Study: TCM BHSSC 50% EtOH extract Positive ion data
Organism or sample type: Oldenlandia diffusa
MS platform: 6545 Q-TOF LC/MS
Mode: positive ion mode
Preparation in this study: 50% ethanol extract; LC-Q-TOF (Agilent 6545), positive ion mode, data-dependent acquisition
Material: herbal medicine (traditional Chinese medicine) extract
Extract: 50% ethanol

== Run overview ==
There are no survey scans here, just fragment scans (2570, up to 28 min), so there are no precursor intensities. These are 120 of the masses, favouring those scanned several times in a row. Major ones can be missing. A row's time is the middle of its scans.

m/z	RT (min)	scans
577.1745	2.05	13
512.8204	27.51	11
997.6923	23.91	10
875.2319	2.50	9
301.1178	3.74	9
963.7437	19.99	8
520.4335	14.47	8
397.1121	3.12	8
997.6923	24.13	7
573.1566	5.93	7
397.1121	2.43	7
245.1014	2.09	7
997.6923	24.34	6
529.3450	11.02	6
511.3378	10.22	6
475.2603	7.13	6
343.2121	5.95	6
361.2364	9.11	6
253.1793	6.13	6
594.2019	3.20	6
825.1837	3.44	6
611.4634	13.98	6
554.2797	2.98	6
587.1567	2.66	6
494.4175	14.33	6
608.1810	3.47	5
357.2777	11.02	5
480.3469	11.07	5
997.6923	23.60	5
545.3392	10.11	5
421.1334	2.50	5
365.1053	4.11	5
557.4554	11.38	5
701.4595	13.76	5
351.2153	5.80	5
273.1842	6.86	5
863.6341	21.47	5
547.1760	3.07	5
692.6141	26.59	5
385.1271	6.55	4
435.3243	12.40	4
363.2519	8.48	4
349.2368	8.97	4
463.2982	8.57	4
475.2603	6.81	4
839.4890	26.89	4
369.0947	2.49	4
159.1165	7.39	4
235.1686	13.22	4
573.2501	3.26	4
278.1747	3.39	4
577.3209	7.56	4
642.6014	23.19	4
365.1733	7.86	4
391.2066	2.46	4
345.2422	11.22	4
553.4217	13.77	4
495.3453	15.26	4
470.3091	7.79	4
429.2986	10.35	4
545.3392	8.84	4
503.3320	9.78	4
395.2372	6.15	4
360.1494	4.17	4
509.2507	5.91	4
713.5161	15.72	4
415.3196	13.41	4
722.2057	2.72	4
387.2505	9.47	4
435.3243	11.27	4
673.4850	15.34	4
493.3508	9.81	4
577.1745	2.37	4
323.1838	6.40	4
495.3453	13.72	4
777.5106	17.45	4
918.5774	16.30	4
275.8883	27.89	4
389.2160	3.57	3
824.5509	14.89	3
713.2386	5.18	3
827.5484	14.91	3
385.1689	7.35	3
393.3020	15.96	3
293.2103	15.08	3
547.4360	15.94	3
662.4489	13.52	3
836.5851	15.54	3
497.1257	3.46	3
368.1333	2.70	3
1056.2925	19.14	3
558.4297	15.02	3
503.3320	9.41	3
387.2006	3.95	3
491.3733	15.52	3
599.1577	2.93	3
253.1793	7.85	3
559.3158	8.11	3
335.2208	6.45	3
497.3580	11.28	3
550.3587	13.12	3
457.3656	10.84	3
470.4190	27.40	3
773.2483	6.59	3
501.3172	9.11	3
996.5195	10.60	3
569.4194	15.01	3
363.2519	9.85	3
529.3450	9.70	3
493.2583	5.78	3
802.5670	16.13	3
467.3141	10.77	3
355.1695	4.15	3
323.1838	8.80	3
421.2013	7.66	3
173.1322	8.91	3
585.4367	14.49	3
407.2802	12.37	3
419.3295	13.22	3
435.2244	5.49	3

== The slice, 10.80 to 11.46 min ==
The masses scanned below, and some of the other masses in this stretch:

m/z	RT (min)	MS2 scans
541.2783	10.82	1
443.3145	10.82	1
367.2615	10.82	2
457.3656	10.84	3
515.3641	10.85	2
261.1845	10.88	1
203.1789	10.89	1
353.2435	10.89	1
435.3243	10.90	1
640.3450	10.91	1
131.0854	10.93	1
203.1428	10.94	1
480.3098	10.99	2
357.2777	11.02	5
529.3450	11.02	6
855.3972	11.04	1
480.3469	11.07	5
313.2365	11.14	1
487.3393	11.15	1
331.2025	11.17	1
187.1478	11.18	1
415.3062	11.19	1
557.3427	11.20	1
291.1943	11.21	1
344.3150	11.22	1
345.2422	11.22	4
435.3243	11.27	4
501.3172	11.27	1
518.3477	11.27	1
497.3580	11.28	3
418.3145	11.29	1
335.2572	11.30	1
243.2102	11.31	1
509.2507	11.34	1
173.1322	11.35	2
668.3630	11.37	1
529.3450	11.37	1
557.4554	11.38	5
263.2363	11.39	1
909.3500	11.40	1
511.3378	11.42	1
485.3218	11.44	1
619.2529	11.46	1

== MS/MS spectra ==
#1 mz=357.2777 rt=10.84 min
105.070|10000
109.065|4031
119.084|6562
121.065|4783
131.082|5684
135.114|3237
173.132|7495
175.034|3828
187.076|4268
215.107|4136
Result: Tentative composition C24H37O2+. This scan alone may not settle the call.
Peak formulas, by exact mass:
m/z 105.070 C8H9+
m/z 109.065 C7H9O+
m/z 119.084 C9H11+
m/z 121.065 C8H9O+
m/z 173.132 C13H17+
m/z 187.076 C12H11O2+
m/z 215.107 C14H15O2+

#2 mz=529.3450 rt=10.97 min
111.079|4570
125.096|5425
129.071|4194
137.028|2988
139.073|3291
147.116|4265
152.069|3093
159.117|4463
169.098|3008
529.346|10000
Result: Small ions: 159.117 C12H15+.

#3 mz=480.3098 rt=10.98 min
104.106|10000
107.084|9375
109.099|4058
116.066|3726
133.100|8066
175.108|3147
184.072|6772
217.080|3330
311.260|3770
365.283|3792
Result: [M+H]+ of LPC 15:1, C23H46NO7P (rule-based lipid annotation). Double-bond position and branching are not determined.
Peak formulas, by exact mass:
m/z 104.106 C5H14NO+
m/z 107.084 C8H11+
m/z 109.099 C8H13+
m/z 133.100 C10H13+
m/z 184.072 C5H15NO4P+

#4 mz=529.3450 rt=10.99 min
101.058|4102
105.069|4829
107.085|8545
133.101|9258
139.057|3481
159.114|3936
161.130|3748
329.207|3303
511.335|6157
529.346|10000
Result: Precursor loses H2O to 511.335. Small ions: 133.101 C10H13+, 105.069 C8H9+.

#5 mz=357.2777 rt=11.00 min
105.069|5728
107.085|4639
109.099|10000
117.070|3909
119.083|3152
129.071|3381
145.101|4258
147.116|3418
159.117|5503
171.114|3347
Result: Composition C24H37O2+; not identified further.
Peak formulas, by exact mass:
m/z 105.069 C8H9+
m/z 107.085 C8H11+
m/z 117.070 C9H9+
m/z 145.101 C11H13+
m/z 147.116 C11H15+
m/z 159.117 C12H15+

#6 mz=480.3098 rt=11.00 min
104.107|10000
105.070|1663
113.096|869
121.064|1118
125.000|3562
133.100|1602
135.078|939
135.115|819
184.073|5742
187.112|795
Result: lysophosphatidylcholine; LPC 15:1; C23H46NO7P; [M+H]+.
Peak formulas, by exact mass:
m/z 104.107 C5H14NO+
m/z 105.070 C8H9+
m/z 113.096 C7H13O+
m/z 121.064 C8H9O+
m/z 125.000 C2H6O4P+
m/z 133.100 C10H13+
m/z 184.073 C5H15NO4P+
m/z 187.112 C13H15O+

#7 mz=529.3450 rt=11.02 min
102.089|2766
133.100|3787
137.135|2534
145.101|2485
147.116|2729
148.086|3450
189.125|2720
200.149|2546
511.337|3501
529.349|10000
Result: Small ions: 147.116 C11H15+, 145.101 C11H13+.

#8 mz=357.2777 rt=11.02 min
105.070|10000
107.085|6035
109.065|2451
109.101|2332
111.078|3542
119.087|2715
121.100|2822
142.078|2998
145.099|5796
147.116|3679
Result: Tentative composition C24H37O2+.
Peak formulas, by exact mass:
m/z 105.070 C8H9+
m/z 107.085 C8H11+
m/z 109.065 C7H9O+
m/z 109.101 C8H13+
m/z 121.100 C9H13+
m/z 145.099 C11H13+
m/z 147.116 C11H15+

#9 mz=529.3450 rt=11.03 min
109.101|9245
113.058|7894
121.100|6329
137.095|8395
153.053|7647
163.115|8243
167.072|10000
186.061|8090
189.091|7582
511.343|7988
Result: Small ions: 109.101 C8H13+.

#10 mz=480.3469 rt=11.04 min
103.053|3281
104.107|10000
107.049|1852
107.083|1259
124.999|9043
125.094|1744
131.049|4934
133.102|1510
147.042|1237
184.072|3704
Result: A weak lead: LPC O-16:1, C24H50NO6P, [M+H]+.
Peak formulas, by exact mass:
m/z 103.053 C8H7+
m/z 104.107 C5H14NO+
m/z 107.049 C7H7O+
m/z 124.999 C2H6O4P+
m/z 125.094 C8H13O+
m/z 131.049 C9H7O+
m/z 133.102 C10H13+
m/z 147.042 C9H7O2+
m/z 184.072 C5H15NO4P+

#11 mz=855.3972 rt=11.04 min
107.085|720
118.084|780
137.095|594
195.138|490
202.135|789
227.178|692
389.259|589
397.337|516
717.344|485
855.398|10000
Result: Tentative composition C37H68KO19+. This ion alone may not settle the call.
Peak formulas, by exact mass:
m/z 107.085 C8H11+
m/z 137.095 C9H13O+
m/z 195.138 C12H19O2+
m/z 227.178 C17H23+
m/z 389.259 C26H38K+
m/z 717.344 C33H58KO14+
m/z 855.398 C37H68KO19+ (precursor)

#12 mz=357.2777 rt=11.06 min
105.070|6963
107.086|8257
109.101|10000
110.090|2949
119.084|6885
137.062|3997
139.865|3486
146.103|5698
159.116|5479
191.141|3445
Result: Tentative composition C24H37O2+.
Peak formulas, by exact mass:
m/z 105.070 C8H9+
m/z 107.086 C8H11+
m/z 109.101 C8H13+
m/z 119.084 C9H11+
m/z 159.116 C12H15+
m/z 191.141 C13H19O+

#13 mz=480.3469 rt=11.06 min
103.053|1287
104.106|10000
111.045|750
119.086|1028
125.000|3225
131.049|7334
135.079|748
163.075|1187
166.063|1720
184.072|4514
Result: A weak lead: LPC O-16:1, C24H50NO6P, [M+H]+.
Peak formulas, by exact mass:
m/z 103.053 C8H7+
m/z 104.106 C5H14NO+
m/z 111.045 C6H7O2+
m/z 119.086 C9H11+
m/z 125.000 C2H6O4P+
m/z 131.049 C9H7O+
m/z 135.079 C9H11O+
m/z 163.075 C10H11O2+
m/z 166.063 C5H13NO3P+
m/z 184.072 C5H15NO4P+

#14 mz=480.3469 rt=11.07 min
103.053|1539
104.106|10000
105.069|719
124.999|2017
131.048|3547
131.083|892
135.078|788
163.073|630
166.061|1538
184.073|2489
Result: Likely the lipid LPC O-16:1 (C24H50NO6P, [M+H]+).
Peak formulas, by exact mass:
m/z 103.053 C8H7+
m/z 104.106 C5H14NO+
m/z 105.069 C8H9+
m/z 124.999 C2H6O4P+
m/z 131.048 C9H7O+
m/z 166.061 C5H13NO3P+
m/z 184.073 C5H15NO4P+

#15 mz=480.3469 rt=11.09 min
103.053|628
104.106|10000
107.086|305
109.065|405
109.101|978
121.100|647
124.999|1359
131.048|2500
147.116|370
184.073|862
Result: Likely the lipid LPC O-16:1 (C24H50NO6P, [M+H]+).
Peak formulas, by exact mass:
m/z 103.053 C8H7+
m/z 104.106 C5H14NO+
m/z 109.065 C7H9O+
m/z 109.101 C8H13+
m/z 121.100 C9H13+
m/z 124.999 C2H6O4P+
m/z 131.048 C9H7O+
m/z 184.073 C5H15NO4P+

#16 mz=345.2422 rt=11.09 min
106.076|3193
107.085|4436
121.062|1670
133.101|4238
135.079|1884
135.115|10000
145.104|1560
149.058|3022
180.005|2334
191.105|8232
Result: Composition C22H33O3+; not identified further.
Peak formulas, by exact mass:
m/z 107.085 C8H11+
m/z 133.101 C10H13+
m/z 135.079 C9H11O+
m/z 135.115 C10H15+
m/z 191.105 C12H15O2+

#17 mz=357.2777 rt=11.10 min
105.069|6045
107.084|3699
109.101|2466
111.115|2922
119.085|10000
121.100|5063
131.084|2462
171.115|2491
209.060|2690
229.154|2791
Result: Tentative composition C24H37O2+.
Peak formulas, by exact mass:
m/z 105.069 C8H9+
m/z 107.084 C8H11+
m/z 109.101 C8H13+
m/z 119.085 C9H11+
m/z 121.100 C9H13+
m/z 131.084 C10H11+

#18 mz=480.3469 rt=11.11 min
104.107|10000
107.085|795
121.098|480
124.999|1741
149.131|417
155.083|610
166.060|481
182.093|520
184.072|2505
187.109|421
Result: Likely the lipid LPC O-16:1 (C24H50NO6P, [M+H]+).
Peak formulas, by exact mass:
m/z 104.107 C5H14NO+
m/z 107.085 C8H11+
m/z 124.999 C2H6O4P+
m/z 149.131 C11H17+
m/z 155.083 C5H16O3P+
m/z 182.093 C6H17NO3P+
m/z 184.072 C5H15NO4P+
m/z 187.109 C13H15O+

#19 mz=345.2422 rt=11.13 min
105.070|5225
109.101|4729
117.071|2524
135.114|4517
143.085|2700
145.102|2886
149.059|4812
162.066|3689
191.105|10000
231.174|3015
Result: Tentative composition C22H33O3+.
Peak formulas, by exact mass:
m/z 105.070 C8H9+
m/z 109.101 C8H13+
m/z 143.085 C11H11+
m/z 149.059 C9H9O2+
m/z 191.105 C12H15O2+
m/z 231.174 C16H23O+

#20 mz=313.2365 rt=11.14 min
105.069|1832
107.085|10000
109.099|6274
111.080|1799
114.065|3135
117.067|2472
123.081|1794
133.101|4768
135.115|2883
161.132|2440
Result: Tentative composition C18H33O4+.
Peak formulas, by exact mass:
m/z 105.069 C8H9+
m/z 107.085 C8H11+
m/z 111.080 C7H11O+
m/z 123.081 C8H11O+
m/z 133.101 C10H13+
m/z 135.115 C10H15+
m/z 161.132 C12H17+

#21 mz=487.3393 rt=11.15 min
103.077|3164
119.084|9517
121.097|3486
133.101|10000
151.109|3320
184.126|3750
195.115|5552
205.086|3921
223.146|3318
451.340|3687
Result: Tentative composition C30H47O5+.

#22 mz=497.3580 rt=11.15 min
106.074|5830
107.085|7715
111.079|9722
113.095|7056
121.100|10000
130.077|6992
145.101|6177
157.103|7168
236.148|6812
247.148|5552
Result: Small ions: 145.101 C11H13+, 107.085 C8H11+. Formula candidates: C27H49N2O6+, score 0.34.

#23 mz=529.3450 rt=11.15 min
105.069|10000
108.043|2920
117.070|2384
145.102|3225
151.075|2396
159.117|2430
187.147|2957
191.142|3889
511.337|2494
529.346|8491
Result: Small ions: 159.117 C12H15+, 145.102 C11H13+, 117.070 C9H9+, 105.069 C8H9+. Formula candidates: C27H49N2O8+, score 0.27.

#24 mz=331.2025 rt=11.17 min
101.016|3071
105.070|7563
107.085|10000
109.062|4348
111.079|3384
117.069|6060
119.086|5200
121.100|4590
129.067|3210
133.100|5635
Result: Small ions: 119.086 C9H11+, 105.070 C8H9+.

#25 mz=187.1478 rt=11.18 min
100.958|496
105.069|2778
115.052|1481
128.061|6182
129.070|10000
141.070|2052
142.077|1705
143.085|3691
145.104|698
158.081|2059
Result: Composition C14H19+; not identified further.
Peak formulas, by exact mass:
m/z 105.069 C8H9+
m/z 129.070 C10H9+
m/z 143.085 C11H11+

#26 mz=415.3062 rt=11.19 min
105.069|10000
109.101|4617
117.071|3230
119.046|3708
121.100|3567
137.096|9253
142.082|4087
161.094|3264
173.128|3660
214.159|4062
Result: Small ions: 109.101 C8H13+.

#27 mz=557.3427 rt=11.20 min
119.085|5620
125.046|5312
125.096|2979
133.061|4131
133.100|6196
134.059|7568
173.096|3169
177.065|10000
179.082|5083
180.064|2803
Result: Small ions: 133.100 C10H13+.

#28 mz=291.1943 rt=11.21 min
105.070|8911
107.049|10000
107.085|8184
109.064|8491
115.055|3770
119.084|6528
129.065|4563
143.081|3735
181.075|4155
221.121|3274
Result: Tentative composition C18H27O3+.
Peak formulas, by exact mass:
m/z 105.070 C8H9+
m/z 107.049 C7H7O+
m/z 107.085 C8H11+
m/z 109.064 C7H9O+
m/z 115.055 C9H7+
m/z 119.084 C9H11+
Candidates for C18H26O3 [M+H]+, with the chance of each:
CCC=CC=C1C(=O)C=CC1CCCCCCCC(=O)O, p=0.14
other, p=0.86

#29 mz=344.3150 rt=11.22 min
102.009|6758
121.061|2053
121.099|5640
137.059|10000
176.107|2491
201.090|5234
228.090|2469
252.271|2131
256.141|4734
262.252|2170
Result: Formula candidates: C20H42NO3+, score 0.47.

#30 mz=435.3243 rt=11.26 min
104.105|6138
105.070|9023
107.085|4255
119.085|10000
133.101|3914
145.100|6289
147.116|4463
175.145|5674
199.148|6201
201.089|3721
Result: Tentative composition C30H43O2+.
Peak formulas, by exact mass:
m/z 105.070 C8H9+
m/z 107.085 C8H11+
m/z 119.085 C9H11+
m/z 133.101 C10H13+
m/z 145.100 C11H13+
m/z 147.116 C11H15+
m/z 199.148 C15H19+
m/z 201.089 C13H13O2+

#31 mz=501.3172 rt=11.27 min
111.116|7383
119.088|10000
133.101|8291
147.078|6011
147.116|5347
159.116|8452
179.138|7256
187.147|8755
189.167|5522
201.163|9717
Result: Small ions: 147.116 C11H15+, 133.101 C10H13+, 111.116 C8H15+.

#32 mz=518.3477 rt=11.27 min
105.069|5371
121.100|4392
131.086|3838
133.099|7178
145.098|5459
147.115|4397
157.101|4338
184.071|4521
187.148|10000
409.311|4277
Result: Small ions: 157.101 C12H13+, 131.086 C10H11+, 105.069 C8H9+.

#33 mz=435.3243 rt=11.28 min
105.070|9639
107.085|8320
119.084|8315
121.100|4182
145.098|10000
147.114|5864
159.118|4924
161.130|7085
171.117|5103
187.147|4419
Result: Tentative composition C30H43O2+.
Peak formulas, by exact mass:
m/z 105.070 C8H9+
m/z 107.085 C8H11+
m/z 119.084 C9H11+
m/z 121.100 C9H13+
m/z 171.117 C13H15+
m/z 187.147 C14H19+

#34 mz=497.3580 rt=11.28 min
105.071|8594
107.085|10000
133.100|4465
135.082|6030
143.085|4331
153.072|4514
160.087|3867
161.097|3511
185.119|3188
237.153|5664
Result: Small ions: 143.085 C11H11+, 133.100 C10H13+.

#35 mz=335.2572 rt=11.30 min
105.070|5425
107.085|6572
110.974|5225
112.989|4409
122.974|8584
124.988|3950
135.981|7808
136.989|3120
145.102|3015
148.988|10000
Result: Tentative composition C21H35O3+. Some main peaks are unassigned, so the spectrum may be mixed.

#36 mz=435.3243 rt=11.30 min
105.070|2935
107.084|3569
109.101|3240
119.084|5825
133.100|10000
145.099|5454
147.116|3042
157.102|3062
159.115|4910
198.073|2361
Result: Tentative composition C30H43O2+.
Peak formulas, by exact mass:
m/z 105.070 C8H9+
m/z 107.084 C8H11+
m/z 109.101 C8H13+
m/z 119.084 C9H11+
m/z 133.100 C10H13+
m/z 145.099 C11H13+
m/z 147.116 C11H15+
m/z 157.102 C12H13+
m/z 159.115 C12H15+

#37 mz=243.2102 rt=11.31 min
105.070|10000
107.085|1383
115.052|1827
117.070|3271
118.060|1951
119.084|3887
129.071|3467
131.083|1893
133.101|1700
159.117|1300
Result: Tentative composition C18H27+.
Peak formulas, by exact mass:
m/z 105.070 C8H9+
m/z 107.085 C8H11+
m/z 115.052 C9H7+
m/z 117.070 C9H9+
m/z 119.084 C9H11+
m/z 129.071 C10H9+
m/z 133.101 C10H13+
m/z 159.117 C12H15+

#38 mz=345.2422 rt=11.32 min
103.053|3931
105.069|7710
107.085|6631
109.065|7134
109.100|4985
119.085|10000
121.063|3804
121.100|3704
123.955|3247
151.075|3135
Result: Composition C22H33O3+; not identified further.
Peak formulas, by exact mass:
m/z 103.053 C8H7+
m/z 105.069 C8H9+
m/z 107.085 C8H11+
m/z 109.065 C7H9O+
m/z 109.100 C8H13+
m/z 119.085 C9H11+
m/z 121.100 C9H13+
m/z 151.075 C9H11O2+

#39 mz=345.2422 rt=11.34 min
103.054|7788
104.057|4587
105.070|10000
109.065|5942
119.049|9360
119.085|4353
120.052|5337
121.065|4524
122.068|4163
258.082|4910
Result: Composition C22H33O3+; not identified further.
Peak formulas, by exact mass:
m/z 103.054 C8H7+
m/z 105.070 C8H9+
m/z 109.065 C7H9O+
m/z 119.049 C8H7O+
m/z 119.085 C9H11+
m/z 121.065 C8H9O+
Candidates for C22H32O3 [M+H]+, with the chance of each:
Metenolone acetate, CC(=O)OC1CCC2C3CCC4CC(=O)C=C(C)C4(C)C3CCC12C, p=0.12
other, p=0.88

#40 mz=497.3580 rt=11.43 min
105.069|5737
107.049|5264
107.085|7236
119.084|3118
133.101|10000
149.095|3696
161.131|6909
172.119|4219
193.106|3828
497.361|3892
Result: Small ions: 133.101 C10H13+, 105.069 C8H9+. Formula candidates: C27H49N2O6+, score 0.23.

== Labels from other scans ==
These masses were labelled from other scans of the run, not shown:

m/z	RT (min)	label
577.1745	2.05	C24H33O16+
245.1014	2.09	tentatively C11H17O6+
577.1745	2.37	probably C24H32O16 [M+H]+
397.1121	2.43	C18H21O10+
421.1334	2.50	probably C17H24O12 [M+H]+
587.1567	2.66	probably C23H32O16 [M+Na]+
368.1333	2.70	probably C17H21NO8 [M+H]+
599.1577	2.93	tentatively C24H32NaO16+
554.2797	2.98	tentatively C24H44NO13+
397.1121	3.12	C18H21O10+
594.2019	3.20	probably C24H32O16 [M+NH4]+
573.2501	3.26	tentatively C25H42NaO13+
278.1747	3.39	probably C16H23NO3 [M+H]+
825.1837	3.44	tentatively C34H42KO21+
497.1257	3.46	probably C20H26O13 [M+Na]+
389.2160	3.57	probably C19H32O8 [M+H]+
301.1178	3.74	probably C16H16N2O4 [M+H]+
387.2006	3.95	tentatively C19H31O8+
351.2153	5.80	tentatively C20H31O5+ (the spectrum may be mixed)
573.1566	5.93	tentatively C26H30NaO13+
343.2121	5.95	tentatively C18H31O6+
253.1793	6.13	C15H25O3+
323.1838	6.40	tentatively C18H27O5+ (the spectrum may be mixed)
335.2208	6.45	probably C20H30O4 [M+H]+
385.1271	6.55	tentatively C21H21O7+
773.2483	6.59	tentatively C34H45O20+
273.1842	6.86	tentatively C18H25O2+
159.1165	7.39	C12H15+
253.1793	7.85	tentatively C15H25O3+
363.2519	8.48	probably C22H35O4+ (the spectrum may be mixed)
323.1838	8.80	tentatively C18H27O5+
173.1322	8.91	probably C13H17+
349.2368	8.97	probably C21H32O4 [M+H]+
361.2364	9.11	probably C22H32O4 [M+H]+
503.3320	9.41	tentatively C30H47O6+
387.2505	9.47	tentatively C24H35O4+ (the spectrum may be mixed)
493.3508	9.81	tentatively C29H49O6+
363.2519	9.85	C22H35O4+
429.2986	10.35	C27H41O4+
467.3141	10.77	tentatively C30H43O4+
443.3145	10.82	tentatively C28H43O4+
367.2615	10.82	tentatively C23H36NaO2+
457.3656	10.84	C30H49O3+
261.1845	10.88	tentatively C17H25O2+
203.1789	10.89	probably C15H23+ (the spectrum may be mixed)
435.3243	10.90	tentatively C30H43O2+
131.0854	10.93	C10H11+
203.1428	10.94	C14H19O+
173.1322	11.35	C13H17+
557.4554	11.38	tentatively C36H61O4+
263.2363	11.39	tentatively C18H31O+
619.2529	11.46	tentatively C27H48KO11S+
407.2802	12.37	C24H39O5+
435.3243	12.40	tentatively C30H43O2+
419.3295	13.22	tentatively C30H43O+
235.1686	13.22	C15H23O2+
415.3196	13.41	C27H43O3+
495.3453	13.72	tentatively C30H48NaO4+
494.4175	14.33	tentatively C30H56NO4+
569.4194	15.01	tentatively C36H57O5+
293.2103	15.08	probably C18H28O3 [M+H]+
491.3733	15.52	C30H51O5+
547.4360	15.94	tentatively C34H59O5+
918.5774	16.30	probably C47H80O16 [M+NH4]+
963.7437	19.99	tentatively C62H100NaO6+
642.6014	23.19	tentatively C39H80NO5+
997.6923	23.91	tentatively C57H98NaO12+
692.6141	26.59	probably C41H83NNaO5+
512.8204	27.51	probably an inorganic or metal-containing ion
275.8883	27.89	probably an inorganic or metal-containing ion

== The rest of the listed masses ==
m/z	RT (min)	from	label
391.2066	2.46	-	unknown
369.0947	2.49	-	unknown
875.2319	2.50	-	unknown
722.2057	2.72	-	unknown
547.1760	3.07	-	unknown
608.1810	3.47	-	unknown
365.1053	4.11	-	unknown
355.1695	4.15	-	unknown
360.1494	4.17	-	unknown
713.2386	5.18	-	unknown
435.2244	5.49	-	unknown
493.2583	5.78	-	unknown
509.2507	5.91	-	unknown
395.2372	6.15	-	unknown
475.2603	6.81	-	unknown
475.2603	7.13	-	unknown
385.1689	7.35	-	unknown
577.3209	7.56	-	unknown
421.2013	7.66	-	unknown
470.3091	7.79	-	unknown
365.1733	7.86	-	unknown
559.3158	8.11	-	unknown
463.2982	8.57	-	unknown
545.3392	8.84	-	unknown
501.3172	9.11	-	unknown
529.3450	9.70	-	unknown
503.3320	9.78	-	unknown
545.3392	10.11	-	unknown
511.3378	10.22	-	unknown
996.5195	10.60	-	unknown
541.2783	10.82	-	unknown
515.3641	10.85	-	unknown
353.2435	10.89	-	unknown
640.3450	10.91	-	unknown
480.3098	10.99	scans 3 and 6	LPC 15:1, C23H46NO7P [M+H]+
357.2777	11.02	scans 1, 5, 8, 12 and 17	tentatively C24H37O2+
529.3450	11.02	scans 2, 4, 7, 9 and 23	unknown
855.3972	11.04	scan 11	tentatively C37H68KO19+
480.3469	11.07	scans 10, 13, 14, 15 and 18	likely LPC O-16:1, C24H50NO6P [M+H]+
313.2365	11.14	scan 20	tentatively C18H33O4+
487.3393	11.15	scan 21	tentatively C30H47O5+
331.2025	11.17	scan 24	unknown
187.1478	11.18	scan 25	C14H19+
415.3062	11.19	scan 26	unknown
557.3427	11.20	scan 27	unknown
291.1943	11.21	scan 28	tentatively C18H27O3+
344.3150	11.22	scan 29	unknown
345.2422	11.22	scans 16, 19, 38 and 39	C22H33O3+
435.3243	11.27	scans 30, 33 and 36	tentatively C30H43O2+
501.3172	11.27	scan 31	unknown
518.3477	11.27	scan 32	unknown
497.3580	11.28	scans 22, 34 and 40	unknown
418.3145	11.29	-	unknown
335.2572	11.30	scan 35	tentatively C21H35O3+ (the spectrum may be mixed)
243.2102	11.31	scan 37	tentatively C18H27+
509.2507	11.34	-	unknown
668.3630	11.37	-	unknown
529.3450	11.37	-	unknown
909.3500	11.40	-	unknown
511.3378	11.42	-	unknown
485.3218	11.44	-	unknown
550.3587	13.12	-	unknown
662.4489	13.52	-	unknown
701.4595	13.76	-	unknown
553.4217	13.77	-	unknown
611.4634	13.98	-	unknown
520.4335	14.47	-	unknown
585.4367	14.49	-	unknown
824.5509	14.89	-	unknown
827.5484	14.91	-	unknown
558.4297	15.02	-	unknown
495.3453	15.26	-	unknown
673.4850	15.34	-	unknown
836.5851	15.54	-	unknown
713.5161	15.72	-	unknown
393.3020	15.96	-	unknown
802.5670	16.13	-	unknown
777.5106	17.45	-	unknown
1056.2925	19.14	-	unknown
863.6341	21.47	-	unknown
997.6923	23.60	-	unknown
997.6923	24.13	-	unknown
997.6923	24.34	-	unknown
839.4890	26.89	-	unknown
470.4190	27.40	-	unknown